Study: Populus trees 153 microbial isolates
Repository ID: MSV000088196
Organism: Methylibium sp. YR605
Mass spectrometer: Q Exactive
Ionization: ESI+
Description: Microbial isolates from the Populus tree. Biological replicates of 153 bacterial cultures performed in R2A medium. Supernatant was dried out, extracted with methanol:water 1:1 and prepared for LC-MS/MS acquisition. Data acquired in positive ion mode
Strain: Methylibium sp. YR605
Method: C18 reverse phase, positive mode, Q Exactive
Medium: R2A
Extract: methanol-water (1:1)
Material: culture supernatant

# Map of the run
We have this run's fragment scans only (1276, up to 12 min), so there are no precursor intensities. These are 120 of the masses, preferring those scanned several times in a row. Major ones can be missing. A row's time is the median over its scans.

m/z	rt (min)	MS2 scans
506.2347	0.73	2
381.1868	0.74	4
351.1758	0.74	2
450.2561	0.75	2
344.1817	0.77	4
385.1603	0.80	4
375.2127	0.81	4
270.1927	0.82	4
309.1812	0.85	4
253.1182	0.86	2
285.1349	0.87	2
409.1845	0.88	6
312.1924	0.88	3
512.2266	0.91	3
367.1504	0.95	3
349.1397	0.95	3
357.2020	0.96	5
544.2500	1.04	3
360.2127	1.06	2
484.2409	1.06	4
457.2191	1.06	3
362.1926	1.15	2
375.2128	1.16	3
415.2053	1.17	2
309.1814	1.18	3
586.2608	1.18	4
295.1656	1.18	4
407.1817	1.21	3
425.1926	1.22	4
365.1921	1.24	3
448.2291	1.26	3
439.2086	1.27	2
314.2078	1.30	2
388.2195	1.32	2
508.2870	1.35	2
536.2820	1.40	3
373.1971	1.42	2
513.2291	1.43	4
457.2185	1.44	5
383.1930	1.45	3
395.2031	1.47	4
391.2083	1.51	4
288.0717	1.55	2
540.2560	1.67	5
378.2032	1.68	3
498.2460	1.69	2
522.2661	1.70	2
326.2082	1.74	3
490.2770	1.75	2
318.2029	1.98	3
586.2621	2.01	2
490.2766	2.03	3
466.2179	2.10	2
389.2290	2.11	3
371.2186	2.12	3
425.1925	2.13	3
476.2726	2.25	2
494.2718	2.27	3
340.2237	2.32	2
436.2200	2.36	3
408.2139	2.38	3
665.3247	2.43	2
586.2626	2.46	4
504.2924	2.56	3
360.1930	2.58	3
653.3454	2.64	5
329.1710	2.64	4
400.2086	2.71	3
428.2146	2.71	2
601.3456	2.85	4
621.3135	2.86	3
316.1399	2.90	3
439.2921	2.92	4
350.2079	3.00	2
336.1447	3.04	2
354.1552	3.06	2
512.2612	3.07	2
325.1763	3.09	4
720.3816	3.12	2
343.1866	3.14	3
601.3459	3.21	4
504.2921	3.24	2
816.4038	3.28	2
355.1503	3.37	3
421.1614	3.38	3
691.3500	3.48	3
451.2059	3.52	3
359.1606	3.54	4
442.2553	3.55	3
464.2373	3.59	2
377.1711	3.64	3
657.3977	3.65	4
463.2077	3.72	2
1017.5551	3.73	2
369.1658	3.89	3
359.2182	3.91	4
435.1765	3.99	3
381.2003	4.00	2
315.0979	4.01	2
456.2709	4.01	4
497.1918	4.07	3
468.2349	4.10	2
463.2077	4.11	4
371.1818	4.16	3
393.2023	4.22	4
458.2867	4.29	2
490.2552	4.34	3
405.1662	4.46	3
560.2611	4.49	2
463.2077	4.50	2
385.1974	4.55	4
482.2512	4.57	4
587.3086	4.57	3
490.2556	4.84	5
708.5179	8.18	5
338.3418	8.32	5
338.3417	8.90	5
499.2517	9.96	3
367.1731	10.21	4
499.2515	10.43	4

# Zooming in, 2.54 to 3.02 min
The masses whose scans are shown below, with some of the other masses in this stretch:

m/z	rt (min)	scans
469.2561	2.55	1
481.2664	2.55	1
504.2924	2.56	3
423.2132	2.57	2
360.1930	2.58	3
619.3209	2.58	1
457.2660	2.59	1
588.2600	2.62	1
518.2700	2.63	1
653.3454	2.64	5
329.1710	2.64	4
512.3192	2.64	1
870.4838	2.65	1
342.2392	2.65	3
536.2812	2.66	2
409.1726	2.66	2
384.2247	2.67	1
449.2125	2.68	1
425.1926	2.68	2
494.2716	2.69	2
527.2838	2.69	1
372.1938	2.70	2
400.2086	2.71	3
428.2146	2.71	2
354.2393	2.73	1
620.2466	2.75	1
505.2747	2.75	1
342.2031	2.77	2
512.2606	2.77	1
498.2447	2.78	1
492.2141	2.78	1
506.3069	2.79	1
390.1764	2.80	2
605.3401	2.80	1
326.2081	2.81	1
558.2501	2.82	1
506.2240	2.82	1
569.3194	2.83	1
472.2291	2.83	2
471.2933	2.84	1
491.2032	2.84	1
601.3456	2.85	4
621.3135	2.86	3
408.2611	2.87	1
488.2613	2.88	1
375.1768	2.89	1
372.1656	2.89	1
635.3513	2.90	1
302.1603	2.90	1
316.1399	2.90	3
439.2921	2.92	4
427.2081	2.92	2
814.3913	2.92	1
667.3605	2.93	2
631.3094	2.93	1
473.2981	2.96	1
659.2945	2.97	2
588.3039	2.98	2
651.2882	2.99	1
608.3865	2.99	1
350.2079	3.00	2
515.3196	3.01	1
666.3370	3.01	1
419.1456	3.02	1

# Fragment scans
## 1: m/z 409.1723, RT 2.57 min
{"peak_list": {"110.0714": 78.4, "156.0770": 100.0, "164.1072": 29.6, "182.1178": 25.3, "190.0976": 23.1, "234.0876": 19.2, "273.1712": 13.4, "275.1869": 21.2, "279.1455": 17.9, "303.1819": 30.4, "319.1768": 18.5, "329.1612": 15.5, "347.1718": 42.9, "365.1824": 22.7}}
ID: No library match. Formula candidates: C18H25N4O7+ 0.48. Losses from the precursor: CO2 to 365.1824. Low-mass fragments fit 164.1072 C10H14NO+, 156.0770 C6H10N3O2+, 110.0714 C5H8N3+. Commonly read as 110.0714 (histidine immonium), though other structures fit.

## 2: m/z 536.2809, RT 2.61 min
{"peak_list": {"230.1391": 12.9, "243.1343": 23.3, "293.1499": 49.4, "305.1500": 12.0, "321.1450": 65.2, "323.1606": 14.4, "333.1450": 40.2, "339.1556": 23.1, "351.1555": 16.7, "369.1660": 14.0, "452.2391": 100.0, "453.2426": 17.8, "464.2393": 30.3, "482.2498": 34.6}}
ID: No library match. Formula: undetermined. Losses from the precursor: 3 H2O to 482.2498.

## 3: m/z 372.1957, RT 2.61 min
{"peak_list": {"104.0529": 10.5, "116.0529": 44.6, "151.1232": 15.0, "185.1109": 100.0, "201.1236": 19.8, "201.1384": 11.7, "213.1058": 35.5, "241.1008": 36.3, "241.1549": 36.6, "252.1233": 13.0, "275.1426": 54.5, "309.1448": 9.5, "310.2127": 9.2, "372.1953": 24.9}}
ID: C17H30N3O4S+; most likely C17H29N3O4S as [M+H]+. No structure assigned. This scan alone may not settle the call.
Peak formulas, by exact mass: 104.0529 = C4H10NS+ | 116.0529 = C5H10NS+ | 151.1232 = C9H15N2+ | 185.1109 = C9H17N2S+ | 201.1236 = C9H17N2O3+ | 201.1384 = C13H17N2+ | 213.1058 = C10H17N2OS+ | 241.1008 = C11H17N2O2S+ | 241.1549 = C12H21N2O3+ | 252.1233 = C13H18NO4+ | 275.1426 = C12H23N2O3S+ (C5H7NO lost) | 310.2127 = C16H28N3O3+ (CH2OS lost) | 372.1953 = precursor

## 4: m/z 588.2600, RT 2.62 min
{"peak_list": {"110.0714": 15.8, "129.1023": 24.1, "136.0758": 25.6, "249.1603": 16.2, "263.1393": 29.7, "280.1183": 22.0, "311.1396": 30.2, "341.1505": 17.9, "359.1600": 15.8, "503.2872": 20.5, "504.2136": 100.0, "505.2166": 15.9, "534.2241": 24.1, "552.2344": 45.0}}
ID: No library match. Formula: undetermined. Low-mass fragments fit 136.0758 C8H10NO+, 110.0714 C5H8N3+. Commonly read as 136.0758 (tyrosine immonium), 110.0714 (histidine immonium), though other structures fit.

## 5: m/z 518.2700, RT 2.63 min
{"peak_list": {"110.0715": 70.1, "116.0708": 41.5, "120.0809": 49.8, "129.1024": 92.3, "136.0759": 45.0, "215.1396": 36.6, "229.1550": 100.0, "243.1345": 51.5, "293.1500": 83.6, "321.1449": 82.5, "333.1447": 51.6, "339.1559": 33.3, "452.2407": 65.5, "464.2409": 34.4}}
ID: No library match. Formula: undetermined. Low-mass fragments fit 136.0759 C8H10NO+, 116.0708 C5H10NO2+, 110.0715 C5H8N3+. Commonly read as 136.0759 (tyrosine immonium), 110.0715 (histidine immonium), though other structures fit.

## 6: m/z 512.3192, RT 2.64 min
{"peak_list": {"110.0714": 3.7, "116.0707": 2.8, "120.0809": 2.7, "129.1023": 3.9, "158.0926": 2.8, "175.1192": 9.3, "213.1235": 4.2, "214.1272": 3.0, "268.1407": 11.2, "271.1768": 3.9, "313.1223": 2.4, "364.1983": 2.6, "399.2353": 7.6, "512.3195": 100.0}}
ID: C23H42N7O6+; most likely C23H41N7O6 as [M+H]+. No structure assigned.
Peak formulas, by exact mass: 110.0714 = C5H8N3+ | 116.0707 = C5H10NO2+ | 158.0926 = C6H12N3O2+ | 175.1192 = C6H15N4O2+ | 213.1235 = C10H17N2O3+ | 268.1407 = C11H18N5O3+ | 271.1768 = C12H23N4O3+ | 364.1983 = C17H26N5O4+ | 399.2353 = C17H31N6O5+ | 512.3195 = precursor

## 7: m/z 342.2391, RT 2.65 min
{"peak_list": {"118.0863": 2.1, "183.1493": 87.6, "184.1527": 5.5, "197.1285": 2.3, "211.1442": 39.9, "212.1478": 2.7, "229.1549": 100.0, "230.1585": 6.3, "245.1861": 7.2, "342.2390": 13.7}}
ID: diprotin A, CCC(C)C(N)C(=O)N1CCCC1C(=O)NC(C(=O)O)C(C)CC or a close isomer (C17H31N3O4, [M+H]+).
Candidates for C17H31N3O4 [M+H]+, with the chance of each: diprotin A, CCC(C)C(N)C(=O)N1CCCC1C(=O)NC(C(=O)O)C(C)CC, p=19% | Leu-Pro-Ile, CCC(C)C(NC(=O)C1CCCN1C(=O)C(N)CC(C)C)C(=O)O, p=7% | Ile-Pro-Leu, CCC(C)C(N)C(=O)N1CCCC1C(=O)NC(CC(C)C)C(=O)O, p=6% | Leu-Pro-Leu, CC(C)CC(N)C(=O)N1CCCC1C(=O)NC(CC(C)C)C(=O)O, p=5% | other, p=63%
Peak formulas, by exact mass: 183.1493 = C10H19N2O+ | 211.1442 = C11H19N2O2+ | 229.1549 = C11H21N2O3+ | 245.1861 = C12H25N2O3+ (C5H7NO lost) | 342.2390 = precursor

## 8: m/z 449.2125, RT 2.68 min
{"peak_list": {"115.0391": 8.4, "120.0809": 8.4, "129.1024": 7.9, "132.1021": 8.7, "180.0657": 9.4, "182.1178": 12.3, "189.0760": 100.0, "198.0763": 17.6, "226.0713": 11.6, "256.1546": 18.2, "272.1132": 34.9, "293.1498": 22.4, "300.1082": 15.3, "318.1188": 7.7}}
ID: Ion formula probably C19H33N2O10+. This scan alone may not settle the call.
Peak formulas, by exact mass: 115.0391 = C5H7O3+ | 132.1021 = C6H14NO2+ | 180.0657 = C9H10NO3+ | 182.1178 = C10H16NO2+ | 189.0760 = C8H13O5+ | 198.0763 = C9H12NO4+ | 226.0713 = C10H12NO5+ | 256.1546 = C13H22NO4+ | 272.1132 = C12H18NO6+ | 300.1082 = C13H18NO7+ | 318.1188 = C13H20NO8+

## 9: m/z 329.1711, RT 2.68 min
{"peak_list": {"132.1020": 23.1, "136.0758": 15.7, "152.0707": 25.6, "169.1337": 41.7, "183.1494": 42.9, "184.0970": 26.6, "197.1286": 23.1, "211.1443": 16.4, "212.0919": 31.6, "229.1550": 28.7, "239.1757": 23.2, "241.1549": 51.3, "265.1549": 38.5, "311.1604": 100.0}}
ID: C15H25N2O6+; most likely C15H24N2O6 as [M+H]+. No structure assigned.
Peak formulas, by exact mass: 132.1020 = C6H14NO2+ | 136.0758 = C8H10NO+ | 152.0707 = C8H10NO2+ | 169.1337 = C9H17N2O+ | 183.1494 = C10H19N2O+ | 184.0970 = C9H14NO3+ | 197.1286 = C10H17N2O2+ | 211.1443 = C11H19N2O2+ | 212.0919 = C10H14NO4+ | 229.1550 = C11H21N2O3+ | 239.1757 = C13H23N2O2+ (C2H2O4 lost) | 241.1549 = C12H21N2O3+ (C3H4O3 lost) | 265.1549 = C14H21N2O3+ (CH2O2 + H2O lost) | 311.1604 = C15H23N2O5+ (H2O lost)

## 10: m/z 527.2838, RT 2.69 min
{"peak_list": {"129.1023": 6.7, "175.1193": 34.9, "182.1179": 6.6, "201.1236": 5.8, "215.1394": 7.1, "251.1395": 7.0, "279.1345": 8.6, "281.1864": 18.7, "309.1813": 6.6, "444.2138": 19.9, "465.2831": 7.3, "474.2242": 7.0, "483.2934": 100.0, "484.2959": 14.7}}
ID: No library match. Formula: undetermined. Losses from the precursor: CO2 to 483.2934.

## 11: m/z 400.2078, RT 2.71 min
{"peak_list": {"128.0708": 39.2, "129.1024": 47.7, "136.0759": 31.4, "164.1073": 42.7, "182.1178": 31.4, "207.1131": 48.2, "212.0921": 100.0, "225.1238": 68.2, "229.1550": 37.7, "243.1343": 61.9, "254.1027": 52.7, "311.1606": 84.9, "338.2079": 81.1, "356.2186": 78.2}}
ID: Ion formula probably C18H30N3O7+.
Peak formulas, by exact mass: 128.0708 = C6H10NO2+ | 136.0759 = C8H10NO+ | 164.1073 = C10H14NO+ | 182.1178 = C10H16NO2+ | 207.1131 = C11H15N2O2+ | 212.0921 = C10H14NO4+ | 225.1238 = C11H17N2O3+ | 229.1550 = C11H21N2O3+ | 243.1343 = C11H19N2O4+ | 254.1027 = C12H16NO5+ | 311.1606 = C15H23N2O5+ (C3H7NO2 lost) | 338.2079 = C17H28N3O4+ (CH2O3 lost) | 356.2186 = C17H30N3O5+ (CO2 lost)

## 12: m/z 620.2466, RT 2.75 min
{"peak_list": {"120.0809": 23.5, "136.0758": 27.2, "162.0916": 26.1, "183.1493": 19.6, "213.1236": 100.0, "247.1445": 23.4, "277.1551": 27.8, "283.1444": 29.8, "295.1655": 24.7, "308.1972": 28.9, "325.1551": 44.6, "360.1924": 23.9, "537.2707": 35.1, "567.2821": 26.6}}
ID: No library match. Formula: undetermined. Low-mass fragments fit 136.0758 C8H10NO+. Commonly read as 136.0758 (tyrosine immonium), though other structures fit.

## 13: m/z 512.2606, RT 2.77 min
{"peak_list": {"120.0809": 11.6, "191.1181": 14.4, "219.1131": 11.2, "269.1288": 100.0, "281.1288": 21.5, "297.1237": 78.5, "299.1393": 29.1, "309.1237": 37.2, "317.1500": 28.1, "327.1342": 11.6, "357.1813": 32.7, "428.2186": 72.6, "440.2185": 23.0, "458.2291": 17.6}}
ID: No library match. Formula: undetermined. Losses from the precursor: 3 H2O to 458.2291.

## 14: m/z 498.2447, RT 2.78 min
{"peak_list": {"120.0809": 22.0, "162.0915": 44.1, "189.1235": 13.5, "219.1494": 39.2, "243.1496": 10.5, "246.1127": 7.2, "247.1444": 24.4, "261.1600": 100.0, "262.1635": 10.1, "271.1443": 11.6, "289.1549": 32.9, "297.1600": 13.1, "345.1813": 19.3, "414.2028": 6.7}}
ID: C23H36N3O9+; most likely C23H35N3O9 as [M+H]+. No structure assigned.
Peak formulas, by exact mass: 162.0915 = C10H12NO+ | 189.1235 = C8H17N2O3+ | 219.1494 = C13H19N2O+ | 243.1496 = C15H19N2O+ | 246.1127 = C14H16NO3+ | 247.1444 = C14H19N2O2+ | 261.1600 = C15H21N2O2+ | 271.1443 = C16H19N2O2+ | 289.1549 = C16H21N2O3+ | 345.1813 = C19H25N2O4+ | 414.2028 = C22H28N3O5+

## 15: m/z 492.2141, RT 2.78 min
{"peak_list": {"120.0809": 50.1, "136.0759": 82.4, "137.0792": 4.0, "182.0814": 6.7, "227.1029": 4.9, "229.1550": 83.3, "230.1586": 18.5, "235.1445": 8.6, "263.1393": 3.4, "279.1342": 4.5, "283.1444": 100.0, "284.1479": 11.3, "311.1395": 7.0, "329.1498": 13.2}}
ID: [M+H]+ of C27H29N3O6; a weak lead is Tyr-Phe-Tyr, NC(Cc1ccc(O)cc1)C(=O)NC(Cc1ccccc1)C(=O)NC(Cc1ccc(O)cc1)C(=O)O or something close to it.
Candidates for C27H29N3O6 [M+H]+, with the chance of each: Tyr-Phe-Tyr, NC(Cc1ccc(O)cc1)C(=O)NC(Cc1ccccc1)C(=O)NC(Cc1ccc(O)cc1)C(=O)O, p=27% | Phe-Tyr-Tyr, NC(Cc1ccccc1)C(=O)NC(Cc1ccc(O)cc1)C(=O)NC(Cc1ccc(O)cc1)C(=O)O, p=9% | other, p=64%
Peak formulas, by exact mass: 136.0759 = C8H10NO+ | 182.0814 = C9H12NO3+ | 227.1029 = C10H15N2O4+ | 229.1550 = C11H21N2O3+ | 235.1445 = C13H19N2O2+ | 279.1342 = C14H19N2O4+ | 283.1444 = C17H19N2O2+ | 311.1395 = C18H19N2O3+ | 329.1498 = C18H21N2O4+

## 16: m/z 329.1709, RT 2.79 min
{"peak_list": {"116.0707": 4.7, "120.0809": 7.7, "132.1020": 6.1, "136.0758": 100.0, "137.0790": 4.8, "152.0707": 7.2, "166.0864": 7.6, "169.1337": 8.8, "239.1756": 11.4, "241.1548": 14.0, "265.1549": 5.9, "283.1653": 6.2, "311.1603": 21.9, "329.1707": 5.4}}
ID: C15H25N2O6+; most likely C15H24N2O6 as [M+H]+. No structure assigned.
Peak formulas, by exact mass: 116.0707 = C5H10NO2+ | 132.1020 = C6H14NO2+ | 136.0758 = C8H10NO+ | 152.0707 = C8H10NO2+ | 166.0864 = C9H12NO2+ | 169.1337 = C9H17N2O+ | 239.1756 = C13H23N2O2+ (C2H2O4 lost) | 241.1548 = C12H21N2O3+ (C3H4O3 lost) | 265.1549 = C14H21N2O3+ (CH2O2 + H2O lost) | 283.1653 = C14H23N2O4+ (CH2O2 lost) | 311.1603 = C15H23N2O5+ (H2O lost) | 329.1707 = precursor

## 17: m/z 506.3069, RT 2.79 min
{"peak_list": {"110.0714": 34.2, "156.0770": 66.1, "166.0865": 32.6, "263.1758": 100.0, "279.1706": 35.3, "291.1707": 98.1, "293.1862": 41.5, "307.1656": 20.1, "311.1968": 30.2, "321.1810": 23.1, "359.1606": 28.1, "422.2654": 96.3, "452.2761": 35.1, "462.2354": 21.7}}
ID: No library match. Formula: undetermined. Losses from the precursor: 3 H2O to 452.2761. Low-mass fragments fit 156.0770 C6H10N3O2+, 110.0714 C5H8N3+. Commonly read as 110.0714 (histidine immonium), though other structures fit.

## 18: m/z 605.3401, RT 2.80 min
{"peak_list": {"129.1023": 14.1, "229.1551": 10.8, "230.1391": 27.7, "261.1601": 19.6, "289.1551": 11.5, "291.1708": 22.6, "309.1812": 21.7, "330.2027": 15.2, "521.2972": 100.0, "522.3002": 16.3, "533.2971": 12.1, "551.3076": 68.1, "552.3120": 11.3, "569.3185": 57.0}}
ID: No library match. Formula: undetermined. Losses from the precursor: 2 H2O to 569.3185, 3 H2O to 551.3076.

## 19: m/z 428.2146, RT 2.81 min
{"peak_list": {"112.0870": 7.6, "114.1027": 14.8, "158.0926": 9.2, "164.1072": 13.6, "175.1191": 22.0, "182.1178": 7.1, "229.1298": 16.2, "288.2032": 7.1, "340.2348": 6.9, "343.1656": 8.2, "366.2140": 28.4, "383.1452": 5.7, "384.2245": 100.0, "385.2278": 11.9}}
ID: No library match. Formula candidates: C18H30N5O7+ 0.23. Losses from the precursor: CO2 to 384.2245. Low-mass fragments fit 164.1072 C10H14NO+, 158.0926 C6H12N3O2+, 114.1027 C5H12N3+, 112.0870 C5H10N3+.

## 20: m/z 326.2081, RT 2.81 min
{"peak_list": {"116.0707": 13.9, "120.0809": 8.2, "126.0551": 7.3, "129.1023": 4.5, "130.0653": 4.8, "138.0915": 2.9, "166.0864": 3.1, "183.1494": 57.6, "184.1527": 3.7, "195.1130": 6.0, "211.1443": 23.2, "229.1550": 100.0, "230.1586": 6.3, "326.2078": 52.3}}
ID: C16H28N3O4+; most likely C16H27N3O4 as [M+H]+. No structure assigned.
Candidates for C16H27N3O4 [M+H]+, with the chance of each: Pro-Ile-Pro, CCC(C)C(NC(=O)C1CCCN1)C(=O)N1CCCC1C(=O)O, p=20% | Pro-Pro-Ile, CCC(C)C(NC(=O)C1CCCN1C(=O)C1CCCN1)C(=O)O, p=11% | Pro-Leu-Pro, CC(C)CC(NC(=O)C1CCCN1)C(=O)N1CCCC1C(=O)O, p=8% | Pro-Pro-Leu, CC(C)CC(NC(=O)C1CCCN1C(=O)C1CCCN1)C(=O)O, p=5% | other, p=56%
Peak formulas, by exact mass: 116.0707 = C5H10NO2+ | 126.0551 = C6H8NO2+ | 130.0653 = C9H8N+ | 183.1494 = C10H19N2O+ | 195.1130 = C10H15N2O2+ | 211.1443 = C11H19N2O2+ | 229.1550 = C11H21N2O3+ (C5H7NO lost) | 326.2078 = precursor

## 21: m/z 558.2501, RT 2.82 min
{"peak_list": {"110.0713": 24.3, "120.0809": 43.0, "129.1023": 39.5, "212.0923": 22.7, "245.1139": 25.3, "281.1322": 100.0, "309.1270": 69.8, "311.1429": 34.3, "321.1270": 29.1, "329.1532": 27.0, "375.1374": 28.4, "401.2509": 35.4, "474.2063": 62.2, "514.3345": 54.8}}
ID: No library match. Formula: undetermined. Low-mass fragments fit 110.0713 C5H8N3+. Commonly read as 110.0713 (histidine immonium), though other structures fit.

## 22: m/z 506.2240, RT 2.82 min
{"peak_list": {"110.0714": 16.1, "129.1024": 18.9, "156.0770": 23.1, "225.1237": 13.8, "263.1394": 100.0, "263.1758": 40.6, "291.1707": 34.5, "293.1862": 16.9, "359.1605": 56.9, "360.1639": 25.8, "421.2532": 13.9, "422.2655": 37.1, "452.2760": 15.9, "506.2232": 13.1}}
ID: C23H32N5O8+; most likely C23H31N5O8 as [M+H]+. No structure assigned. This scan alone may not settle the call.
Candidates for C23H31N5O8 [M+H]+, with the chance of each: CC(=O)NC(CO)C(=O)NC(CC(N)=O)C(=O)N1CCCC1C(=O)NC(Cc1ccccc1)C(=O)O (in silico), p=12% | other, p=88%
Peak formulas, by exact mass: 110.0714 = C5H8N3+ | 156.0770 = C6H10N3O2+ | 225.1237 = C11H17N2O3+ | 263.1394 = C14H19N2O3+ | 263.1758 = C15H23N2O2+ | 291.1707 = C16H23N2O3+ | 293.1862 = C16H25N2O3+ | 359.1605 = C19H23N2O5+ | 506.2232 = precursor

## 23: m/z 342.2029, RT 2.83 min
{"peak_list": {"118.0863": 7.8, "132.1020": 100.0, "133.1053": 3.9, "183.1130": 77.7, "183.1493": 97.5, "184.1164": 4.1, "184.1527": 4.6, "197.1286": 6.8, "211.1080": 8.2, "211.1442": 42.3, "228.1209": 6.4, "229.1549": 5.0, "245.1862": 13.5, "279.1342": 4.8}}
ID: C16H28N3O5+; most likely C16H27N3O5 as [M+H]+. No structure assigned.
Peak formulas, by exact mass: 118.0863 = C5H12NO2+ | 132.1020 = C6H14NO2+ | 183.1130 = C9H15N2O2+ | 183.1493 = C10H19N2O+ | 197.1286 = C10H17N2O2+ | 211.1080 = C10H15N2O3+ | 211.1442 = C11H19N2O2+ | 229.1549 = C11H21N2O3+ | 245.1862 = C12H25N2O3+ (C4H3NO2 lost) | 279.1342 = C14H19N2O4+

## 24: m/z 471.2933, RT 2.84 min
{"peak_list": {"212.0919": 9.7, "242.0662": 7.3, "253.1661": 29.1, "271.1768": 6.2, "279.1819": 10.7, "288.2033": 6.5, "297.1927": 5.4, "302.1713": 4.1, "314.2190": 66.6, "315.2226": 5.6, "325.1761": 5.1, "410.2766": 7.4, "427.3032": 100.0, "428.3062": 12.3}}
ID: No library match. Formula: undetermined. Losses from the precursor: CO2 to 427.3032.

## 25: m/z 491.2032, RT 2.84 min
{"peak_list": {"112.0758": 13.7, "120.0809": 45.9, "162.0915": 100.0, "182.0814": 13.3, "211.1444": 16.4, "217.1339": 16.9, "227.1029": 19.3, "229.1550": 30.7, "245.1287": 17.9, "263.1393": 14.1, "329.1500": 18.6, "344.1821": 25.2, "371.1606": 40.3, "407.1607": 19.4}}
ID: C24H31N2O9+; most likely C24H30N2O9 as [M+H]+. No structure assigned.
Peak formulas, by exact mass: 112.0758 = C6H10NO+ | 162.0915 = C10H12NO+ | 182.0814 = C9H12NO3+ | 211.1444 = C11H19N2O2+ | 217.1339 = C13H17N2O+ | 227.1029 = C10H15N2O4+ | 229.1550 = C11H21N2O3+ | 245.1287 = C14H17N2O2+ | 263.1393 = C14H19N2O3+ | 329.1500 = C18H21N2O4+ | 371.1606 = C20H23N2O5+ | 407.1607 = C23H23N2O5+

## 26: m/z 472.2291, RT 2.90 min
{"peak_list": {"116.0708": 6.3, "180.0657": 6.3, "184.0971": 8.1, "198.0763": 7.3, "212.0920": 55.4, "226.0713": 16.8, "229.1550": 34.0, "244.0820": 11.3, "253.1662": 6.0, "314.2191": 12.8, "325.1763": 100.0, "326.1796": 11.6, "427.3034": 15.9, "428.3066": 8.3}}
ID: C21H34N3O9+; most likely C21H33N3O9 as [M+H]+. No structure assigned.
Peak formulas, by exact mass: 116.0708 = C5H10NO2+ | 180.0657 = C9H10NO3+ | 184.0971 = C9H14NO3+ | 198.0763 = C9H12NO4+ | 212.0920 = C10H14NO4+ | 226.0713 = C10H12NO5+ | 229.1550 = C11H21N2O3+ | 244.0820 = C10H14NO6+ | 325.1763 = C16H25N2O5+

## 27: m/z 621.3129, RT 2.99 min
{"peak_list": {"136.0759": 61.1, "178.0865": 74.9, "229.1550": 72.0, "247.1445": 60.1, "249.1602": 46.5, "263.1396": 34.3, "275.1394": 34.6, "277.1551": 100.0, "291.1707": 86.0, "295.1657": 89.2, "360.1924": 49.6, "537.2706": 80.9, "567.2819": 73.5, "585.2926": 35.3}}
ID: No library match. Formula candidates: C30H45N4O10+ 0.12. Losses from the precursor: 2 H2O to 585.2926, 3 H2O to 567.2819. Low-mass fragments fit 136.0759 C8H10NO+. Commonly read as 136.0759 (tyrosine immonium), though other structures fit.

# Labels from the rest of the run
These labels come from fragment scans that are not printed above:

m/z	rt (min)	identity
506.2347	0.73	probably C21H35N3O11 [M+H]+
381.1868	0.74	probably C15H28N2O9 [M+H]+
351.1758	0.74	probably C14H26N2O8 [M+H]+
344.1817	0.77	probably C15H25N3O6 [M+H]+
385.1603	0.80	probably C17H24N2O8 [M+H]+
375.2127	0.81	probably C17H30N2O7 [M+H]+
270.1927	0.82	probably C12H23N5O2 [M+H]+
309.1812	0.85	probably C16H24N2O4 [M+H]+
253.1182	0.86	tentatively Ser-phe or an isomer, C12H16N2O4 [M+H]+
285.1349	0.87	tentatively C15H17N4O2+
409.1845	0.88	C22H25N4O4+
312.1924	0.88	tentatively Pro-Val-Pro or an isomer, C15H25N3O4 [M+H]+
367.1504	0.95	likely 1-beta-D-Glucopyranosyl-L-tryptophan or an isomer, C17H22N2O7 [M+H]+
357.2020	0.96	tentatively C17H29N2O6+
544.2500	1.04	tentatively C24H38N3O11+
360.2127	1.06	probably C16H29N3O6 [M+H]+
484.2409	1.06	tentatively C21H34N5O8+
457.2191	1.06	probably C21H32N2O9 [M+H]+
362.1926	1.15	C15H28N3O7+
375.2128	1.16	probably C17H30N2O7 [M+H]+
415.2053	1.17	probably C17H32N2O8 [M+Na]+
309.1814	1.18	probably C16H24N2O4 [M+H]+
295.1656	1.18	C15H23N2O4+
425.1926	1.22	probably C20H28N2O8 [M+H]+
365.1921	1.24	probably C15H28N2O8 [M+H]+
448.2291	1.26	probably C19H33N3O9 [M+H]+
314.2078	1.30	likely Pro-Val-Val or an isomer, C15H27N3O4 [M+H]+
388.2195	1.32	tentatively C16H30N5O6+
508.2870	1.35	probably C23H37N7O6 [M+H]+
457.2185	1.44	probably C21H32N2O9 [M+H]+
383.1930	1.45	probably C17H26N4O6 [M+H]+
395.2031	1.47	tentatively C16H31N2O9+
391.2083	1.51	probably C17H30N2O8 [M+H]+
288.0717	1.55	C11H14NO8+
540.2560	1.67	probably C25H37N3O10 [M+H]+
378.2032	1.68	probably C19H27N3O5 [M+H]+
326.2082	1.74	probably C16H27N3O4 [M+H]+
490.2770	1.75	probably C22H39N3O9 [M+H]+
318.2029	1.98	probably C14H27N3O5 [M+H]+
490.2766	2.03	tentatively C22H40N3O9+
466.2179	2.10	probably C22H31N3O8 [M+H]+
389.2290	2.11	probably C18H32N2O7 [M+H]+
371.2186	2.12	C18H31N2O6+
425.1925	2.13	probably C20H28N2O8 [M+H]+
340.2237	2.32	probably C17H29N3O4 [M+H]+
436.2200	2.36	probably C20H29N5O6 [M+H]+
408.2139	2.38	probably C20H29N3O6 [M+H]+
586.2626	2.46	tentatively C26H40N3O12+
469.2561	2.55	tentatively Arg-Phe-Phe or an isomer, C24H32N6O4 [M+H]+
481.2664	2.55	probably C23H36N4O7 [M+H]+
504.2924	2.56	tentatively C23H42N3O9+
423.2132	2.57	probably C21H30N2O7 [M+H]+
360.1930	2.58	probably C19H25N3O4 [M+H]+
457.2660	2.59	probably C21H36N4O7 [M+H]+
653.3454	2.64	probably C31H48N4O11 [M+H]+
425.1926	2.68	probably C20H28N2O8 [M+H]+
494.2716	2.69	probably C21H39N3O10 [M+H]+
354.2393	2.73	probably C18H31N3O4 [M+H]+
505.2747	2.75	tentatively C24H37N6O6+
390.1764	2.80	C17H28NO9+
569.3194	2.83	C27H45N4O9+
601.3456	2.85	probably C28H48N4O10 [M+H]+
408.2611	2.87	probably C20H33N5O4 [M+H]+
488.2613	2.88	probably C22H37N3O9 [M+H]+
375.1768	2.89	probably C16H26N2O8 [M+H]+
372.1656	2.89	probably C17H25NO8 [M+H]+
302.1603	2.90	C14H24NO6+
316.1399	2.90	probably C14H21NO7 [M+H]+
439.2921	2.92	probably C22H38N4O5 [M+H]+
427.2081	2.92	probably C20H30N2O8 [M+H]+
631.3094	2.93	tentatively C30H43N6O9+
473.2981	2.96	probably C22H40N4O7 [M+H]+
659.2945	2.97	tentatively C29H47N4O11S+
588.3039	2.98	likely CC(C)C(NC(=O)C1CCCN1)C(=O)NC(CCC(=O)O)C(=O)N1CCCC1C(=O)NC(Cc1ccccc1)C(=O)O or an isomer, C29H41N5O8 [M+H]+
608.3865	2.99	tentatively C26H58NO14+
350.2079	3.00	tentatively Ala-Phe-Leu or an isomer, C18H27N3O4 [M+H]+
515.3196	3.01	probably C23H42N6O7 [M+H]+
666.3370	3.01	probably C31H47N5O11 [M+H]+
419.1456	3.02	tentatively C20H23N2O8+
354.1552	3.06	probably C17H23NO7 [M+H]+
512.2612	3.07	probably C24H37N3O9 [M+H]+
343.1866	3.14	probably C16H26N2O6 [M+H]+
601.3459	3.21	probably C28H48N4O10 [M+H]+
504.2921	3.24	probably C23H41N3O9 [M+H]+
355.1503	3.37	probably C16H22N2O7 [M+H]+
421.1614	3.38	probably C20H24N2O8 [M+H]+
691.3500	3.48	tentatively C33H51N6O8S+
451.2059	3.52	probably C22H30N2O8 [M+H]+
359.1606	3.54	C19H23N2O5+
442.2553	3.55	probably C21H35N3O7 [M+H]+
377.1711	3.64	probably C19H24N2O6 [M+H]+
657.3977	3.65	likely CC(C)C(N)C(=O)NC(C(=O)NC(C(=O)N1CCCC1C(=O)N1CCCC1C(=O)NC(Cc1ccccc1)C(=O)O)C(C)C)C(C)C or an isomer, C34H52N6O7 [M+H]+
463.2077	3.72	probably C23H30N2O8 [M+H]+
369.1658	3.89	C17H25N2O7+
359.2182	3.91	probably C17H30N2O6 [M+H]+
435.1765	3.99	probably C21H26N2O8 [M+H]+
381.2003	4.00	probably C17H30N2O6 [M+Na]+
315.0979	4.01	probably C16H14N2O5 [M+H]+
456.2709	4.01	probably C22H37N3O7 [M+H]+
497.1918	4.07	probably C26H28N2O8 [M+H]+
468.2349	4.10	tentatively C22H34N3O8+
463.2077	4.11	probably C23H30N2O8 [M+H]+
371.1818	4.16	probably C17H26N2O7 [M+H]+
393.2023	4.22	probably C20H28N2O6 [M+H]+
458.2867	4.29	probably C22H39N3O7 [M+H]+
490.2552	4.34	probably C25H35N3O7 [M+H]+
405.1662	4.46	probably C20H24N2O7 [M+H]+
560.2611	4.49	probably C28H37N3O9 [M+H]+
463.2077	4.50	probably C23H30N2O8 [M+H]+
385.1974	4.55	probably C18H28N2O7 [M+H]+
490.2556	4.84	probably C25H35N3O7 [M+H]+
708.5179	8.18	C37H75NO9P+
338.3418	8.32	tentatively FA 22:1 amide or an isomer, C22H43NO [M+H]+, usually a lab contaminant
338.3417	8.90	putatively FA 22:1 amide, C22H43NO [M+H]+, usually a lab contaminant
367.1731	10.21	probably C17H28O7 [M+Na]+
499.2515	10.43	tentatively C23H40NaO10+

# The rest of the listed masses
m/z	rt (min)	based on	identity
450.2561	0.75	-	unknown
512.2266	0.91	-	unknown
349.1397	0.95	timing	probably [M+H-H2O]+ of the molecule that gives 367.1504 (likely 1-beta-D-Glucopyranosyl-L-tryptophan or an isomer)
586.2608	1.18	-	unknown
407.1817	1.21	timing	probably [M+H-H2O]+ of the molecule that gives 425.1926 (C20H28N2O8)
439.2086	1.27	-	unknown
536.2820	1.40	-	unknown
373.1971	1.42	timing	probably [M+H-H2O]+ of the molecule that gives 391.2083 (C17H30N2O8)
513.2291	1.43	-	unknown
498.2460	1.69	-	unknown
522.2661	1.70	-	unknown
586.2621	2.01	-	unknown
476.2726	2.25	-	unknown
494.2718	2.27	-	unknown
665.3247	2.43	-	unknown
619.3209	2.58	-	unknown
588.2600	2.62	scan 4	unknown
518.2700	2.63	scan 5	unknown
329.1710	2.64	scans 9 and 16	probably C15H24N2O6 [M+H]+
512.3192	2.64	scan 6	probably C23H41N7O6 [M+H]+
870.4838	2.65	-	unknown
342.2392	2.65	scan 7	diprotin A or an isomer, C17H31N3O4 [M+H]+
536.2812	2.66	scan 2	unknown
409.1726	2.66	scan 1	unknown
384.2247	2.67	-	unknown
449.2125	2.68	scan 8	tentatively C19H33N2O10+
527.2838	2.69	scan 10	unknown
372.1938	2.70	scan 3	probably C17H29N3O4S [M+H]+
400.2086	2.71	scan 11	tentatively C18H30N3O7+
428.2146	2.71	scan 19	unknown
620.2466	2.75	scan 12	unknown
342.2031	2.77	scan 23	probably C16H27N3O5 [M+H]+
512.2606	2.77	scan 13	unknown
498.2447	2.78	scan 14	probably C23H35N3O9 [M+H]+
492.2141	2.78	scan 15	tentatively Tyr-Phe-Tyr or an isomer, C27H29N3O6 [M+H]+
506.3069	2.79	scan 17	unknown
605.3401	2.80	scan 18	unknown
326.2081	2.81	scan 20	probably C16H27N3O4 [M+H]+
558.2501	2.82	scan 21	unknown
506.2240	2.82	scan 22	probably C23H31N5O8 [M+H]+
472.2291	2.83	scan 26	probably C21H33N3O9 [M+H]+
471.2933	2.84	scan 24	unknown
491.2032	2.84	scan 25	probably C24H30N2O9 [M+H]+
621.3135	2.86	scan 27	unknown
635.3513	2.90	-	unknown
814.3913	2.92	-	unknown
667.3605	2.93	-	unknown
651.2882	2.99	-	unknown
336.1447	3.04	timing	probably [M+H-H2O]+ of the molecule that gives 354.1552 (C17H23NO7)
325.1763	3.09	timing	probably [M+H-H2O]+ of the molecule that gives 343.1866 (C16H26N2O6)
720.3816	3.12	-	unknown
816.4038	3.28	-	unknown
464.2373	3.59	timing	probably [M+Na]+ of the molecule that gives 442.2553 (C21H35N3O7)
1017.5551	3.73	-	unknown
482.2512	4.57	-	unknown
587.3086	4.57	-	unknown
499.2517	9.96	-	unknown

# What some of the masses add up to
- At 0.95 min, 2 masses probably come from one molecule, likely 1-beta-D-Glucopyranosyl-L-tryptophan or an isomer (C17H22N2O7): 367.1504 [M+H]+ and 349.1397 [M+H-H2O]+.
- At 1.22 min, 2 masses probably come from one molecule, C20H28N2O8: 425.1926 [M+H]+ and 407.1817 [M+H-H2O]+.
- At 1.51 min, 2 masses probably come from one molecule, C17H30N2O8: 391.2083 [M+H]+ and 373.1971 [M+H-H2O]+.
- At 3.06 min, 2 masses probably come from one molecule, C17H23NO7: 354.1552 [M+H]+ and 336.1447 [M+H-H2O]+.
- At 3.14 min, 2 masses probably come from one molecule, C16H26N2O6: 343.1866 [M+H]+ and 325.1763 [M+H-H2O]+.
- At 3.55 min, 2 masses probably come from one molecule, C21H35N3O7: 442.2553 [M+H]+ and 464.2373 [M+Na]+.